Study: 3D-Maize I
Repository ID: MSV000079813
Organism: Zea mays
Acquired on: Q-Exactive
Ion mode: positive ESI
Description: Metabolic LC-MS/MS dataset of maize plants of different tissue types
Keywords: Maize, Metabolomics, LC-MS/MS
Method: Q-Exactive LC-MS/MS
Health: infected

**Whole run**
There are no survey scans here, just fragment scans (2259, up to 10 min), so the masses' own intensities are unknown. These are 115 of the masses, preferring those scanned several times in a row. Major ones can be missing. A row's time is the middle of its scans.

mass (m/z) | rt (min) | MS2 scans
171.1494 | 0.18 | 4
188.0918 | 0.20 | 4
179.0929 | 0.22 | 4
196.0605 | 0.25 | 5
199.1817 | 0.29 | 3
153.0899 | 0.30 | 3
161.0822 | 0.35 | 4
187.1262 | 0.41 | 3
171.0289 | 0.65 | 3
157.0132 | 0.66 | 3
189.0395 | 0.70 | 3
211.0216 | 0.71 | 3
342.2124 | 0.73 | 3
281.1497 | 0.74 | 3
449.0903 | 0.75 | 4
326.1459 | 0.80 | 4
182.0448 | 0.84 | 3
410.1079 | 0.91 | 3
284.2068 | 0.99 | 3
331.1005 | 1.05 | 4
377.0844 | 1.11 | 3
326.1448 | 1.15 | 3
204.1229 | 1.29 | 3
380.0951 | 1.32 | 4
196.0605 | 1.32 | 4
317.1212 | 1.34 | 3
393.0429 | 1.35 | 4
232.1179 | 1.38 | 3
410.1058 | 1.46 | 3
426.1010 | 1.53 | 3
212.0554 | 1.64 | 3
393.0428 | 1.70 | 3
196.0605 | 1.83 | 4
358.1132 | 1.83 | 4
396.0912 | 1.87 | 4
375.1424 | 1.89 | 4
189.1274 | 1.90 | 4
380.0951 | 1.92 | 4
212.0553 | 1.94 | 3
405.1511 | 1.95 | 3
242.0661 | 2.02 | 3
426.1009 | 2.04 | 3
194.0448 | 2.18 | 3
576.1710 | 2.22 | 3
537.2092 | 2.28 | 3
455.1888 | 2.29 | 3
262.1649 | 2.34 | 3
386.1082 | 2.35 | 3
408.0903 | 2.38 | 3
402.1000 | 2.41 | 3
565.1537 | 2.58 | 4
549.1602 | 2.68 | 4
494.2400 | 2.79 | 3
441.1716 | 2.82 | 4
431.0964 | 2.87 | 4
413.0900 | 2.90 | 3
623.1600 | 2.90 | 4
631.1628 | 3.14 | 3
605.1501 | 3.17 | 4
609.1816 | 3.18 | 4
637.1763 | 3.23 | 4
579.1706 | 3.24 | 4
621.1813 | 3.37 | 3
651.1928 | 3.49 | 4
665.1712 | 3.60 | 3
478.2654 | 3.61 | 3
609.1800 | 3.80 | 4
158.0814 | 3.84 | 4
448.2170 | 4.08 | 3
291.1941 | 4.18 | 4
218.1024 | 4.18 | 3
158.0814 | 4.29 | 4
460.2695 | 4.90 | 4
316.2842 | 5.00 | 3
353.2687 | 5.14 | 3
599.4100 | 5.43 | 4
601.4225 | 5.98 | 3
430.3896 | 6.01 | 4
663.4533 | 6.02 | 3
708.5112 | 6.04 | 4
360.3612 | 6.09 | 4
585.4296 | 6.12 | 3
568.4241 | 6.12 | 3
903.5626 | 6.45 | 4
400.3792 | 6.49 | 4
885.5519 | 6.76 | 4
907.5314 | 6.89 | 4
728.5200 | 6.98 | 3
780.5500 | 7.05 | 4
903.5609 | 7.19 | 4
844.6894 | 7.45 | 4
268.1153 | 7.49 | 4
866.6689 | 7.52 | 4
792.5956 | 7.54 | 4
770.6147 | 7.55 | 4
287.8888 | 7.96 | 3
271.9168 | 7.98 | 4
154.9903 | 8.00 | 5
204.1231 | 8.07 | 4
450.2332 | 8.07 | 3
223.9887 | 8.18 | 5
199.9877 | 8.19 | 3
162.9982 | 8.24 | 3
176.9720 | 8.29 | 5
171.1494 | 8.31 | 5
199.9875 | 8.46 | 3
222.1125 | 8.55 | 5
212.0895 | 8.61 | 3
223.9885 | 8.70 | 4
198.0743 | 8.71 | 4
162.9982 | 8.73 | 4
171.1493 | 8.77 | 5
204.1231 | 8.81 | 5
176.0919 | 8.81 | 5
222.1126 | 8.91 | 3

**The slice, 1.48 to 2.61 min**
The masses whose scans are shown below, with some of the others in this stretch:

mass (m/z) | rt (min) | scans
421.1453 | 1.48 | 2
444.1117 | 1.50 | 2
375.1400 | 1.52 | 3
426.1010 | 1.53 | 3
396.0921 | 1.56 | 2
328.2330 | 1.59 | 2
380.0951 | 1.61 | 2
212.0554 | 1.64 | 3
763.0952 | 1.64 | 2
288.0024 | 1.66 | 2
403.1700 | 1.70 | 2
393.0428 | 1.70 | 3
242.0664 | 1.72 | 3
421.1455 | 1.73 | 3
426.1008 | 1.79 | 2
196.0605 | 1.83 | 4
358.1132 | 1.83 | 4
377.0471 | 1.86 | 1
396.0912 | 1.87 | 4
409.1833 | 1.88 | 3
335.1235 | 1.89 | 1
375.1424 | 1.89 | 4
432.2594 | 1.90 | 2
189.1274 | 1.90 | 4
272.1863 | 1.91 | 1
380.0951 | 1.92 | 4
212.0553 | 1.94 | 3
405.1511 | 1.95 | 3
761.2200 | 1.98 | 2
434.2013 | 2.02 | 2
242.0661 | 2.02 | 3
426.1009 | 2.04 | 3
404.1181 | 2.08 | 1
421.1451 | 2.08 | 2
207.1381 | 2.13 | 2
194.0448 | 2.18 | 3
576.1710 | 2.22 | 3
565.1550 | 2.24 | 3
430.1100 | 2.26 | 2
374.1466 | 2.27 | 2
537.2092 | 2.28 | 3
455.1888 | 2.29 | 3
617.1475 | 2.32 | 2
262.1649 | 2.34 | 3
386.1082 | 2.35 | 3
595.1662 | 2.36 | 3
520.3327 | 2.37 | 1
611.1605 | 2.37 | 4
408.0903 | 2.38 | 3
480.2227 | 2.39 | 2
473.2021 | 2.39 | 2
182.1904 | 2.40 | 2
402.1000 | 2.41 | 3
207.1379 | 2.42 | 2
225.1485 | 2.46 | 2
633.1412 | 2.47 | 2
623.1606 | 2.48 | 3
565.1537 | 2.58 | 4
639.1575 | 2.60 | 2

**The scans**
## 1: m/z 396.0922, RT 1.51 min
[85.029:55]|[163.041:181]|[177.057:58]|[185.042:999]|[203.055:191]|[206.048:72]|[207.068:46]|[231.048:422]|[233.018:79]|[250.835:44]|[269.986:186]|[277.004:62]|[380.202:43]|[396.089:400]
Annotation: [M+Na]+ of C15H19NO10; a weak lead is DIMBOA + O-Hex, COc1ccc2c(c1)OC(OC1OC(CO)C(O)C(O)C1O)C(=O)N2O or something close to it. This scan alone may not settle the call.
Peaks: 396.089: precursor; 269.986: C7H5NNaO9+ (C8H14O lost); 231.048: C7H12NaO7+ (C8H7NO3 lost); 203.055: C8H11O6+ (C7H8NNaO4 lost); 185.042: C6H10NaO5+; 85.029: C4H5O2+

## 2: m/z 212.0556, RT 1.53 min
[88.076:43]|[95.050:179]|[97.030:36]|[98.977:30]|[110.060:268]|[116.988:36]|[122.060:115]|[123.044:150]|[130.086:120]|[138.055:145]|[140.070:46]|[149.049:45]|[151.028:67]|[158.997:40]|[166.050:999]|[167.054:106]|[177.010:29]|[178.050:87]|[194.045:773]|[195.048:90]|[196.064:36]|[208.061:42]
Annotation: Tentatively DIMBOA, COc1ccc2c(c1)OC(O)C(=O)N2O (C9H9NO5, [M+H]+).
Candidates for C9H9NO5 [M+H]+, with the chance of each: DIMBOA, COc1ccc2c(c1)OC(O)C(=O)N2O (57%); N-hydroxy-N-(2-hydroxy-4-methoxyphenyl)-2-oxoacetamide, COc1ccc(N(O)C(=O)C=O)c(O)c1 (4%); other (39%)
Peaks: 194.045: C9H8NO4+ (H2O lost); 166.050: C8H8NO3+ (CH2O2 lost); 140.070: C7H10NO2+ (C2O3 lost); 138.055: C7H8NO2+ (C2H2O3 lost); 123.044: C7H7O2+ (C2H3NO3 lost); 122.060: C7H8NO+ (C2H2O4 lost); 110.060: C6H8NO+ (C3H2O4 lost); 95.050: C6H7O+ (C3H3NO4 lost)

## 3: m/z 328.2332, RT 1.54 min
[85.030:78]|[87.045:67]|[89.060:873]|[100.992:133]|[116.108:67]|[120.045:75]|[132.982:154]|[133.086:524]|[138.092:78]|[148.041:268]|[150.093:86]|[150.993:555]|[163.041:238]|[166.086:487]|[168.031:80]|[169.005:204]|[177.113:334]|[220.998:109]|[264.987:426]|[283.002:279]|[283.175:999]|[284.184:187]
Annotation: Best ion formula, uncertain: C14H34NO7+. Likely class: Organooxygen compounds.
Peaks: 283.175: C12H27O7+ (C2H7N lost); 177.113: C8H17O4+; 166.086: C9H12NO2+; 133.086: C6H13O3+; 89.060: C4H9O2+; 85.030: C4H5O2+

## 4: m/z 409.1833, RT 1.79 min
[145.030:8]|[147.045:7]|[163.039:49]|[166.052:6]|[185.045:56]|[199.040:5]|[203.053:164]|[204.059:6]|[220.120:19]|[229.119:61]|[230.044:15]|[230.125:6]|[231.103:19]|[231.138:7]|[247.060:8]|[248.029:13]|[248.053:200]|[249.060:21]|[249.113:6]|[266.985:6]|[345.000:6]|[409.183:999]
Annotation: Ion C19H30NaO8+, likely [M+Na]+ of C19H30O8; structure open.
Peaks: 409.183: precursor; 249.060: C7H14NaO8+ (C12H16 lost); 248.053: C9H12O8+•; 247.060: C11H12NaO5+ (C8H18O3 lost); 229.119: C13H18NaO2+ (C6H12O6 lost); 203.053: C6H12NaO6+; 185.045: C8H9O5+; 163.039: C9H7O3+

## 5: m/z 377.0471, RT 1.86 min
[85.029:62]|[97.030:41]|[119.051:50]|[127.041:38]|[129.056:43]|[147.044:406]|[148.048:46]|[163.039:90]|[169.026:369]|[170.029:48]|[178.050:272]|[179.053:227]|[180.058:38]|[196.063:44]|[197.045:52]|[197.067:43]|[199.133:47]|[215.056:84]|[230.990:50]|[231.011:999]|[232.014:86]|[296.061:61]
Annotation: Ion C15H14NaO10+, likely [M+Na]+ of C15H14O10; structure open.
Candidates for C15H14O10 [M+Na]+, with the chance of each: O=C(O)CC(O)(C(=O)O)C(OC(=O)C=Cc1ccc(O)cc1)C(=O)O (44%); other (56%)
Peaks: 231.011: C6H8NaO8+ (C9H6O2 lost); 215.056: C9H11O6+ (C6H3NaO4 lost); 197.045: C9H9O5+ (C6H5NaO5 lost); 169.026: C9H6NaO2+; 163.039: C9H7O3+; 147.044: C9H7O2+; 85.029: C4H5O2+

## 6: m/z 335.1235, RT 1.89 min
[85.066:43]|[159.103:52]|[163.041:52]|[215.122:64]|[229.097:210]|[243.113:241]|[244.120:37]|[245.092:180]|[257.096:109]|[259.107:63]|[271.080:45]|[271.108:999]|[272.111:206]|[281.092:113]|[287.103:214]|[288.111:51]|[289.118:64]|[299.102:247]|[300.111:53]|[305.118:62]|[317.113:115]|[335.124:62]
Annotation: Ion formula C16H19N2O6+; adduct and structure open.
Peaks: 335.124: precursor; 317.113: C16H17N2O5+ (H2O lost); 299.102: C16H15N2O4+ (2 H2O lost); 289.118: C15H17N2O4+ (CH2O2 lost); 287.103: C15H15N2O4+ (CH4O2 lost); 281.092: C16H13N2O3+ (3 H2O lost); 271.108: C15H15N2O3+ (CH2O2 + H2O lost); 259.107: C14H15N2O3+ (C2H4O3 lost); 245.092: C13H13N2O3+ (C3H6O3 lost); 243.113: C14H15N2O2+ (C2H4O4 lost); 229.097: C13H13N2O2+ (C3H6O4 lost)

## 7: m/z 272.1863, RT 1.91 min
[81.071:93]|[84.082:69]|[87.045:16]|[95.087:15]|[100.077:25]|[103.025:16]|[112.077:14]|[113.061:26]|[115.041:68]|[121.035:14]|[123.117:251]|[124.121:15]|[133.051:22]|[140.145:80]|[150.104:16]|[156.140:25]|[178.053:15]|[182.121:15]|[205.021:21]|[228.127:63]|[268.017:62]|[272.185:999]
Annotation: Best ion formula, uncertain: C14H26NO4+.

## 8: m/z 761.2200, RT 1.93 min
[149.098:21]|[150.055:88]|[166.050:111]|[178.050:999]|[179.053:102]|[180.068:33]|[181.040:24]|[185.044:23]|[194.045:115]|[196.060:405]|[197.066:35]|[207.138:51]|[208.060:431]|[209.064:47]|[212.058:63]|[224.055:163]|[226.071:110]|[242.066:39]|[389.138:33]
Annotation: Best ion formula, uncertain: C34H40NaO18+. The selected precursor is its M+2 isotope peak.

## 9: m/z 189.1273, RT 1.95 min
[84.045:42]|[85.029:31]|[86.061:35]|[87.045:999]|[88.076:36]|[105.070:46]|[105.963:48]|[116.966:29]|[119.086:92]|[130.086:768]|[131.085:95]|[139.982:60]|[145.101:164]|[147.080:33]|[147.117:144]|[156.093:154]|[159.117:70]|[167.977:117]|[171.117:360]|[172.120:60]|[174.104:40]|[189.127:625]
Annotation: Ion formula C13H17O+; adduct and structure open. This scan alone may not settle the call. Some main peaks are unassigned, so the spectrum may be mixed.

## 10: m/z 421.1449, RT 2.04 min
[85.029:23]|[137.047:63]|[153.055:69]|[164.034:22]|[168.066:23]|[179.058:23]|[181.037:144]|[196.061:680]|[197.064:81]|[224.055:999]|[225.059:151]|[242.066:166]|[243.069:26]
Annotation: Ion formula C16H25N2O11+; adduct and structure open. Likely class: Organooxygen compounds.
Peaks: 242.066: C10H12NO6+ (C6H13NO5 lost); 224.055: C10H10NO5+ (C6H15NO6 lost); 196.061: C9H10NO4+; 181.037: C8H7NO4+•; 153.055: C8H9O3+

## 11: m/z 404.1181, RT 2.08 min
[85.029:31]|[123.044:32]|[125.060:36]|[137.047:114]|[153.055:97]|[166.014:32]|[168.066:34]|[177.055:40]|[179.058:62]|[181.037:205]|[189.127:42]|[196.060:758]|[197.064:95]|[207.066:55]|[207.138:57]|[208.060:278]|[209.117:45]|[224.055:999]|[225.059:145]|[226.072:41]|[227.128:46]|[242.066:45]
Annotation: [M+H]+ of C16H21NO11; a weak lead is COc1ccc2c(c1OC)OC(OC1OC(CO)C(O)C(O)C1O)C(=O)N2O or something close to it. Likely class: Organooxygen compounds.
Peaks: 242.066: C10H12NO6+ (C6H10O5 lost); 227.128: C12H19O4+ (C4H3NO7 lost); 226.072: C10H12NO5+ (C6H10O6 lost); 224.055: C10H10NO5+ (C6H12O6 lost); 209.117: C12H17O3+ (C4H5NO8 lost); 208.060: C10H10NO4+ (C6H12O7 lost); 207.138: C13H19O2+ (C3H3NO9 lost); 207.066: C11H11O4+ (C5H11NO7 lost); 196.060: C9H10NO4+; 189.127: C13H17O+; 181.037: C8H7NO4+•; 177.055: C10H9O3+; 153.055: C8H9O3+; 137.047: C7H7NO2+•

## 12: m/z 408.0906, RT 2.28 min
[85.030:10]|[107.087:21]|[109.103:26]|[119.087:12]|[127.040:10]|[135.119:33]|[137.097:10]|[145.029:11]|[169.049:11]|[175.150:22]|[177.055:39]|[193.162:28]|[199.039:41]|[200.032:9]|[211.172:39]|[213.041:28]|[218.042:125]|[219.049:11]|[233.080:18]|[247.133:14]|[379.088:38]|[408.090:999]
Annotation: Ion C16H19NNaO10+, likely [M+Na]+ of C16H19NO10; structure open. This ion alone may not settle the call.
Peaks: 408.090: precursor; 379.088: C15H18NNaO9+•; 218.042: C9H9NNaO4+ (C7H10O6 lost); 213.041: C9H9O6+ (C7H10NNaO4 lost); 200.032: C9H7NNaO3+; 199.039: C12H7O3+; 177.055: C10H9O3+; 169.049: C8H9O4+; 145.029: C9H5O2+; 137.097: C9H13O+; 127.040: C6H7O3+; 119.087: C9H11+; 107.087: C8H11+

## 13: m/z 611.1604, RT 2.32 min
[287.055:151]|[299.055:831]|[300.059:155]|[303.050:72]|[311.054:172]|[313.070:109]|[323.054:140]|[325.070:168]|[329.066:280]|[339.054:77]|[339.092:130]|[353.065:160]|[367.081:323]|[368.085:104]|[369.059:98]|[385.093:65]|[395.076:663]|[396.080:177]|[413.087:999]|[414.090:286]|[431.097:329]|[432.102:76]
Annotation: Ion formula C27H31O16+; adduct and structure open. Likely class: Flavonoids.
Peaks: 431.097: C21H19O10+ (C6H12O6 lost); 413.087: C21H17O9+ (C6H14O7 lost); 385.093: C20H17O8+; 369.059: C19H13O8+; 367.081: C20H15O7+; 353.065: C19H13O7+; 339.092: C12H19O11+; 329.066: C17H13O7+; 325.070: C18H13O6+; 323.054: C18H11O6+; 313.070: C17H13O6+; 311.054: C17H11O6+; 303.050: C15H11O7+; 299.055: C16H11O6+; 287.055: C15H11O6+

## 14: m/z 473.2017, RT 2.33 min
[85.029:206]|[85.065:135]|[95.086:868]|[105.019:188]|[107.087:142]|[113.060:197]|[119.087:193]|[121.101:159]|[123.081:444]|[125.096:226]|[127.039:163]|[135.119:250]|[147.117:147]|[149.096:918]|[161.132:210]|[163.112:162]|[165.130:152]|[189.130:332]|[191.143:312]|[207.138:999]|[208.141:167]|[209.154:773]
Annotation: Ion C22H33O11+, likely [M+H]+ of C22H32O11; structure open.
Peaks: 209.154: C13H21O2+; 207.138: C13H19O2+; 191.143: C13H19O+; 163.112: C11H15O+; 161.132: C12H17+; 149.096: C10H13O+; 147.117: C11H15+; 127.039: C6H7O3+; 125.096: C8H13O+; 123.081: C8H11O+; 121.101: C9H13+; 113.060: C6H9O2+; 105.019: C3H5O4+; 95.086: C7H11+; 85.065: C5H9O+; 85.029: C4H5O2+

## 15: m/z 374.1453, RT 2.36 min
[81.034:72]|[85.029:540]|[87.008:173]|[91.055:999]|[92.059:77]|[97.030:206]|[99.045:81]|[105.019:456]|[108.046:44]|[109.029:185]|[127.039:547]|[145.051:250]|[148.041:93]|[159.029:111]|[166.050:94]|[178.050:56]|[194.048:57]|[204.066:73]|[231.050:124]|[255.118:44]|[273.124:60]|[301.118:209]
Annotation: Ion formula C16H24NO9+; adduct and structure open. Likely class: Organooxygen compounds.
Peaks: 301.118: C13H19NO7+•; 231.050: C9H11O7+ (C7H13NO2 lost); 204.066: C11H10NO3+; 178.050: C9H8NO3+ (C7H16O6 lost); 166.050: C8H8NO3+; 159.029: C6H7O5+; 127.039: C6H7O3+; 109.029: C6H5O2+; 105.019: C3H5O4+; 99.045: C5H7O2+; 91.055: C7H7+; 87.008: C3H3O3+; 85.029: C4H5O2+; 81.034: C5H5O+

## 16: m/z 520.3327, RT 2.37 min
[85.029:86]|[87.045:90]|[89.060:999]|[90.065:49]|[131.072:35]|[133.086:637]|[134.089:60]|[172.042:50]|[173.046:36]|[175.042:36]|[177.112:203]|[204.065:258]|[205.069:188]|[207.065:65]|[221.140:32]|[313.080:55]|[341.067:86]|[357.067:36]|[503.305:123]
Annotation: Ion formula C22H50NO12+; adduct and structure open. Likely class: Organooxygen compounds.
Peaks: 503.305: C22H47O12+ (NH3 lost); 207.065: C11H11O4+; 204.065: C11H10NO3+; 177.112: C8H17O4+; 133.086: C6H13O3+; 89.060: C4H9O2+; 87.045: C4H7O2+; 85.029: C4H5O2+

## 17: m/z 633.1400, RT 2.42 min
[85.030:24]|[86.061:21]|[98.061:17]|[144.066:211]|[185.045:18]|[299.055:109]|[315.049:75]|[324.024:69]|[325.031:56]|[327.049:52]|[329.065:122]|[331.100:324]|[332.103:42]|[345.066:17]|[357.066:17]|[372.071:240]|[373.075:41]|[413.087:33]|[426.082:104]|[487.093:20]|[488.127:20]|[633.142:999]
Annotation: RUTIN, CC1OC(OCC2OC(Oc3c(-c4ccc(O)c(O)c4)oc4cc(O)cc(O)c4c3=O)C(O)C(O)C2O)C(O)C(O)C1O or a close isomer (C27H30O16, [M+Na]+). Likely class: Flavonoids.
Candidates for C27H30O16 [M+Na]+, with the chance of each: RUTIN, CC1OC(OCC2OC(Oc3c(-c4ccc(O)c(O)c4)oc4cc(O)cc(O)c4c3=O)C(O)C(O)C2O)C(O)C(O)C1O (37%); CC1OC(OCC2OC(Oc3c(-c4ccc(O)cc4)oc4cc(O)c(O)c(O)c4c3=O)C(O)C(O)C2O)C(O)C(O)C1O (4%); other (59%)
Peaks: 633.142: precursor; 426.082: C18H18O12+•; 372.071: C15H16O11+•; 331.100: C12H20NaO9+; 324.024: C15H9NaO7+•; 185.045: C8H9O5+

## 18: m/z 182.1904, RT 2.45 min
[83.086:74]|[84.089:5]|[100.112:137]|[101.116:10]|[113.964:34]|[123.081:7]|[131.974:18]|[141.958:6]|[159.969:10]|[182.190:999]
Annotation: Ion formula C12H24N+; adduct and structure open. Likely class: Organonitrogen compounds.
Peaks: 182.190: precursor; 100.112: C6H14N+ (C6H10 lost); 83.086: C6H11+ (C6H13N lost)

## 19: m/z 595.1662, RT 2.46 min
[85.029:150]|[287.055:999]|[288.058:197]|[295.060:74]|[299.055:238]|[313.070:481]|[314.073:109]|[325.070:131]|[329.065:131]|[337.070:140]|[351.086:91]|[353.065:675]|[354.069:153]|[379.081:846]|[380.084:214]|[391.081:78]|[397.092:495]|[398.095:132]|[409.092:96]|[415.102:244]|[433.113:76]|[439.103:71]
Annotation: Ion formula C27H31O15+; adduct and structure open.
Peaks: 433.113: C21H21O10+ (C6H10O5 lost); 415.102: C21H19O9+ (C6H12O6 lost); 397.092: C21H17O8+ (C6H14O7 lost); 353.065: C19H13O7+; 351.086: C20H15O6+; 337.070: C19H13O6+; 329.065: C17H13O7+; 325.070: C18H13O6+; 313.070: C17H13O6+; 299.055: C16H11O6+; 295.060: C17H11O5+; 287.055: C15H11O6+; 85.029: C4H5O2+

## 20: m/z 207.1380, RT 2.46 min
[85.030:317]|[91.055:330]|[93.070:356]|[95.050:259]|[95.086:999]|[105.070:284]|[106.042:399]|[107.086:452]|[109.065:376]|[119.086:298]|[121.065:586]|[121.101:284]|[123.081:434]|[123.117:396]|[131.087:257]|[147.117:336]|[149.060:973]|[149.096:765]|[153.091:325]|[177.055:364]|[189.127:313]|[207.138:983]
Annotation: Ion formula C13H19O2+; adduct and structure open.
Peaks: 207.138: precursor; 189.127: C13H17O+ (H2O lost); 153.091: C9H13O2+ (C4H6 lost); 149.096: C10H13O+ (C3H6O lost); 149.060: C9H9O2+ (C4H10 lost); 147.117: C11H15+ (C2H4O2 lost); 123.117: C9H15+ (C4H4O2 lost); 123.081: C8H11O+ (C5H8O lost); 121.101: C9H13+ (C4H6O2 lost); 121.065: C8H9O+ (C5H10O lost); 119.086: C9H11+ (C4H8O2 lost); 109.065: C7H9O+ (C6H10O lost); 107.086: C8H11+ (C5H8O2 lost); 106.042: C7H6O+•; 105.070: C8H9+ (C5H10O2 lost); 95.086: C7H11+ (C6H8O2 lost); 95.050: C6H7O+ (C7H12O lost); 93.070: C7H9+ (C6H10O2 lost); 91.055: C7H7+ (C6H12O2 lost)

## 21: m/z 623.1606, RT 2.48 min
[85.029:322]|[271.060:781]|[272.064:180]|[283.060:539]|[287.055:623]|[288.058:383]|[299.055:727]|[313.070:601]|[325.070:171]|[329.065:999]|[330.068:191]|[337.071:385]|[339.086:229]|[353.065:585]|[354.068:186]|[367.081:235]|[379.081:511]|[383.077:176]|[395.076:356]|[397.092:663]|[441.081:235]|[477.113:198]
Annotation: Ion C28H31O16+, likely [M+H]+ of C28H30O16; structure open. Likely class: Flavonoids.
Peaks: 441.081: C22H17O10+ (C6H14O6 lost); 397.092: C21H17O8+; 395.076: C21H15O8+; 383.077: C20H15O8+; 379.081: C21H15O7+; 367.081: C20H15O7+; 353.065: C19H13O7+; 339.086: C19H15O6+; 337.071: C19H13O6+; 329.065: C17H13O7+; 313.070: C17H13O6+; 299.055: C16H11O6+; 287.055: C15H11O6+; 283.060: C16H11O5+; 271.060: C15H11O5+; 85.029: C4H5O2+

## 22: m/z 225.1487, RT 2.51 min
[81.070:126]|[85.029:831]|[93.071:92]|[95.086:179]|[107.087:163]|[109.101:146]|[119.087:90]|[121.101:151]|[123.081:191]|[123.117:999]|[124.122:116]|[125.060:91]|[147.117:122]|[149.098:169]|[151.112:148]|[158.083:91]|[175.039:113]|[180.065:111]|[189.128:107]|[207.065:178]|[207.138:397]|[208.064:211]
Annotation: Ion formula C13H21O3+; adduct and structure open.
Peaks: 207.138: C13H19O2+ (H2O lost); 189.128: C13H17O+ (2 H2O lost); 151.112: C10H15O+ (C3H6O2 lost); 147.117: C11H15+ (C2H6O3 lost); 125.060: C7H9O2+ (C6H12O lost); 123.117: C9H15+ (C4H6O3 lost); 123.081: C8H11O+ (C5H10O2 lost); 121.101: C9H13+ (C4H8O3 lost); 109.101: C8H13+ (C5H8O3 lost); 95.086: C7H11+ (C6H10O3 lost); 85.029: C4H5O2+ (C9H16O lost); 81.070: C6H9+ (C7H12O3 lost)

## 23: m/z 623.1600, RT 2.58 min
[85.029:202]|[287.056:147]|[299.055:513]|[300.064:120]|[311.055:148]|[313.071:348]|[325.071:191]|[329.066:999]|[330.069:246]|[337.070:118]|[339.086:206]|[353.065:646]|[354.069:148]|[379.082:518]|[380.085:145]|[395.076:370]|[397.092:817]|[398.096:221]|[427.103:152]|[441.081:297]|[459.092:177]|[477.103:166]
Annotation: Ion C28H31O16+, likely [M+H]+ of C28H30O16; structure open. Likely class: Flavonoids.
Peaks: 477.103: C22H21O12+ (C6H10O4 lost); 459.092: C22H19O11+ (C6H12O5 lost); 441.081: C22H17O10+ (C6H14O6 lost); 427.103: C22H19O9+ (C6H12O7 lost); 397.092: C21H17O8+; 395.076: C21H15O8+; 379.082: C21H15O7+; 353.065: C19H13O7+; 339.086: C19H15O6+; 337.070: C19H13O6+; 329.066: C17H13O7+; 325.071: C18H13O6+; 313.071: C17H13O6+; 311.055: C17H11O6+; 300.064: C16H12O6+•; 299.055: C16H11O6+; 287.056: C15H11O6+; 85.029: C4H5O2+

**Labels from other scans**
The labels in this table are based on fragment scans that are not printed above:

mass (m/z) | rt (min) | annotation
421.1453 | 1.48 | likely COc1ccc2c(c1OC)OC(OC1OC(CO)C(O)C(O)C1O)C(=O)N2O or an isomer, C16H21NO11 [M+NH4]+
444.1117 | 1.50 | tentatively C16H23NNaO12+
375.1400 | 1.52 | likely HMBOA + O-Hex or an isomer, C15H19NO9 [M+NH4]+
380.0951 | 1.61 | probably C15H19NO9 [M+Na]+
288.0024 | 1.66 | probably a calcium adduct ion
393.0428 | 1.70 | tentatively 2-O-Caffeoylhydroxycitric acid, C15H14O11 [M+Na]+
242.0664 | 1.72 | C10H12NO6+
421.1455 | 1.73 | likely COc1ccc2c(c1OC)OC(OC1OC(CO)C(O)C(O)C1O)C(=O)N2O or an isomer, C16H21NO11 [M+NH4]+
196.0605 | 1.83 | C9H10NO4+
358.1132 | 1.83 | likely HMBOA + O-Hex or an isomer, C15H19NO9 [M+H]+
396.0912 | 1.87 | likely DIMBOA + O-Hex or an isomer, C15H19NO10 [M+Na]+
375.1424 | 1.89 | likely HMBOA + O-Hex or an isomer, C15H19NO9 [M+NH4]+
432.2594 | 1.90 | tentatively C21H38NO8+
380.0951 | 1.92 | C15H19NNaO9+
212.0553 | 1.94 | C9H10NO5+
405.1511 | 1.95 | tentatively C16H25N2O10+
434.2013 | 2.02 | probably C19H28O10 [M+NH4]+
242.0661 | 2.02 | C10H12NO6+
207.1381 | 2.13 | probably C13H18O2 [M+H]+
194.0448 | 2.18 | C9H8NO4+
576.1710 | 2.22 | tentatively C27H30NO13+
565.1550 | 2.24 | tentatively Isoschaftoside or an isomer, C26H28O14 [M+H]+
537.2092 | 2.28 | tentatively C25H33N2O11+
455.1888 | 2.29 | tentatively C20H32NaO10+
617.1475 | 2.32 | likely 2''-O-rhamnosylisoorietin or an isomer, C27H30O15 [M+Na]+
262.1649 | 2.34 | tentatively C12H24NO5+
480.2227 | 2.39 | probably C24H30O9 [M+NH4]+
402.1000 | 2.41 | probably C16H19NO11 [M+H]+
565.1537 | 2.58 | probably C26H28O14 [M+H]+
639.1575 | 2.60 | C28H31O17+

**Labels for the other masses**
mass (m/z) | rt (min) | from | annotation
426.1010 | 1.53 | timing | probably [M+Na]+ of the molecule that gives 421.1453 (C16H21NO11)
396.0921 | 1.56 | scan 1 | tentatively DIMBOA + O-Hex or an isomer, C15H19NO10 [M+Na]+
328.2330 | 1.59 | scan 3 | tentatively C14H34NO7+
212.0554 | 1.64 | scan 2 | tentatively DIMBOA, C9H9NO5 [M+H]+
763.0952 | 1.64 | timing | probably [2M+Na]+ of the molecule that gives 393.0428 (tentatively 2-O-Caffeoylhydroxycitric acid)
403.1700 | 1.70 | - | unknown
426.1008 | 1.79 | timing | probably [M+Na]+ of the molecule that gives 421.1455 (C16H21NO11)
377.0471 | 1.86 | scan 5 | probably C15H14O10 [M+Na]+
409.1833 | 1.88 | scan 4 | probably C19H30O8 [M+Na]+
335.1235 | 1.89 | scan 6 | C16H19N2O6+
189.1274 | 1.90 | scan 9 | probably C13H17O+ (the spectrum may be mixed)
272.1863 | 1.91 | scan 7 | tentatively C14H26NO4+
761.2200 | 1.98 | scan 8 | perhaps an isotope peak of C34H40NaO18+
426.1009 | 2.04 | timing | probably [M+Na]+ of the molecule that gives 404.1181 (C16H21NO11)
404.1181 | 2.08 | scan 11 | tentatively COc1ccc2c(c1OC)OC(OC1OC(CO)C(O)C(O)C1O)C(=O)N2O or an isomer, C16H21NO11 [M+H]+
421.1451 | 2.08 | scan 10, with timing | probably [M+NH4]+ of the molecule that gives 404.1181 (C16H21NO11)
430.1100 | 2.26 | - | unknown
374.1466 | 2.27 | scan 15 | C16H24NO9+
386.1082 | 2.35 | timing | probably [M+H]+ of the molecule that gives 408.0903 (C16H19NO10)
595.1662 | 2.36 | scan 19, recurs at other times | C27H31O15+ (perhaps background, or a peak's tail)
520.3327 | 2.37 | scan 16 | C22H50NO12+
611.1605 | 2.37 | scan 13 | C27H31O16+
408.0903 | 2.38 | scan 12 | probably C16H19NO10 [M+Na]+
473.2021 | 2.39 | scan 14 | probably C22H32O11 [M+H]+
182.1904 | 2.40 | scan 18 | C12H24N+
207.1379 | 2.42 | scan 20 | C13H19O2+
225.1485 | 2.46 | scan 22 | C13H21O3+
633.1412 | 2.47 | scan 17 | RUTIN or an isomer, C27H30O16 [M+Na]+
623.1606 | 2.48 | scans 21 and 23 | probably C28H30O16 [M+H]+

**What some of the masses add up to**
- At 1.48 min, 2 masses probably come from one molecule, likely COc1ccc2c(c1OC)OC(OC1OC(CO)C(O)C(O)C1O)C(=O)N2O or an isomer (C16H21NO11): 421.1453 [M+NH4]+ and 426.1010 [M+Na]+.
- At 1.70 min, 2 masses probably come from one molecule, tentatively 2-O-Caffeoylhydroxycitric acid (C15H14O11): 393.0428 [M+Na]+ and 763.0952 [2M+Na]+.
- At 1.73 min, 2 masses probably come from one molecule, likely COc1ccc2c(c1OC)OC(OC1OC(CO)C(O)C(O)C1O)C(=O)N2O or an isomer (C16H21NO11): 421.1455 [M+NH4]+ and 426.1008 [M+Na]+.
- At 2.08 min, 3 masses probably come from one molecule, tentatively COc1ccc2c(c1OC)OC(OC1OC(CO)C(O)C(O)C1O)C(=O)N2O or an isomer (C16H21NO11): 404.1181 [M+H]+, 426.1009 [M+Na]+ and 421.1451 [M+NH4]+.
- At 2.38 min, 2 masses probably come from one molecule, C16H19NO10: 408.0903 [M+Na]+ and 386.1082 [M+H]+.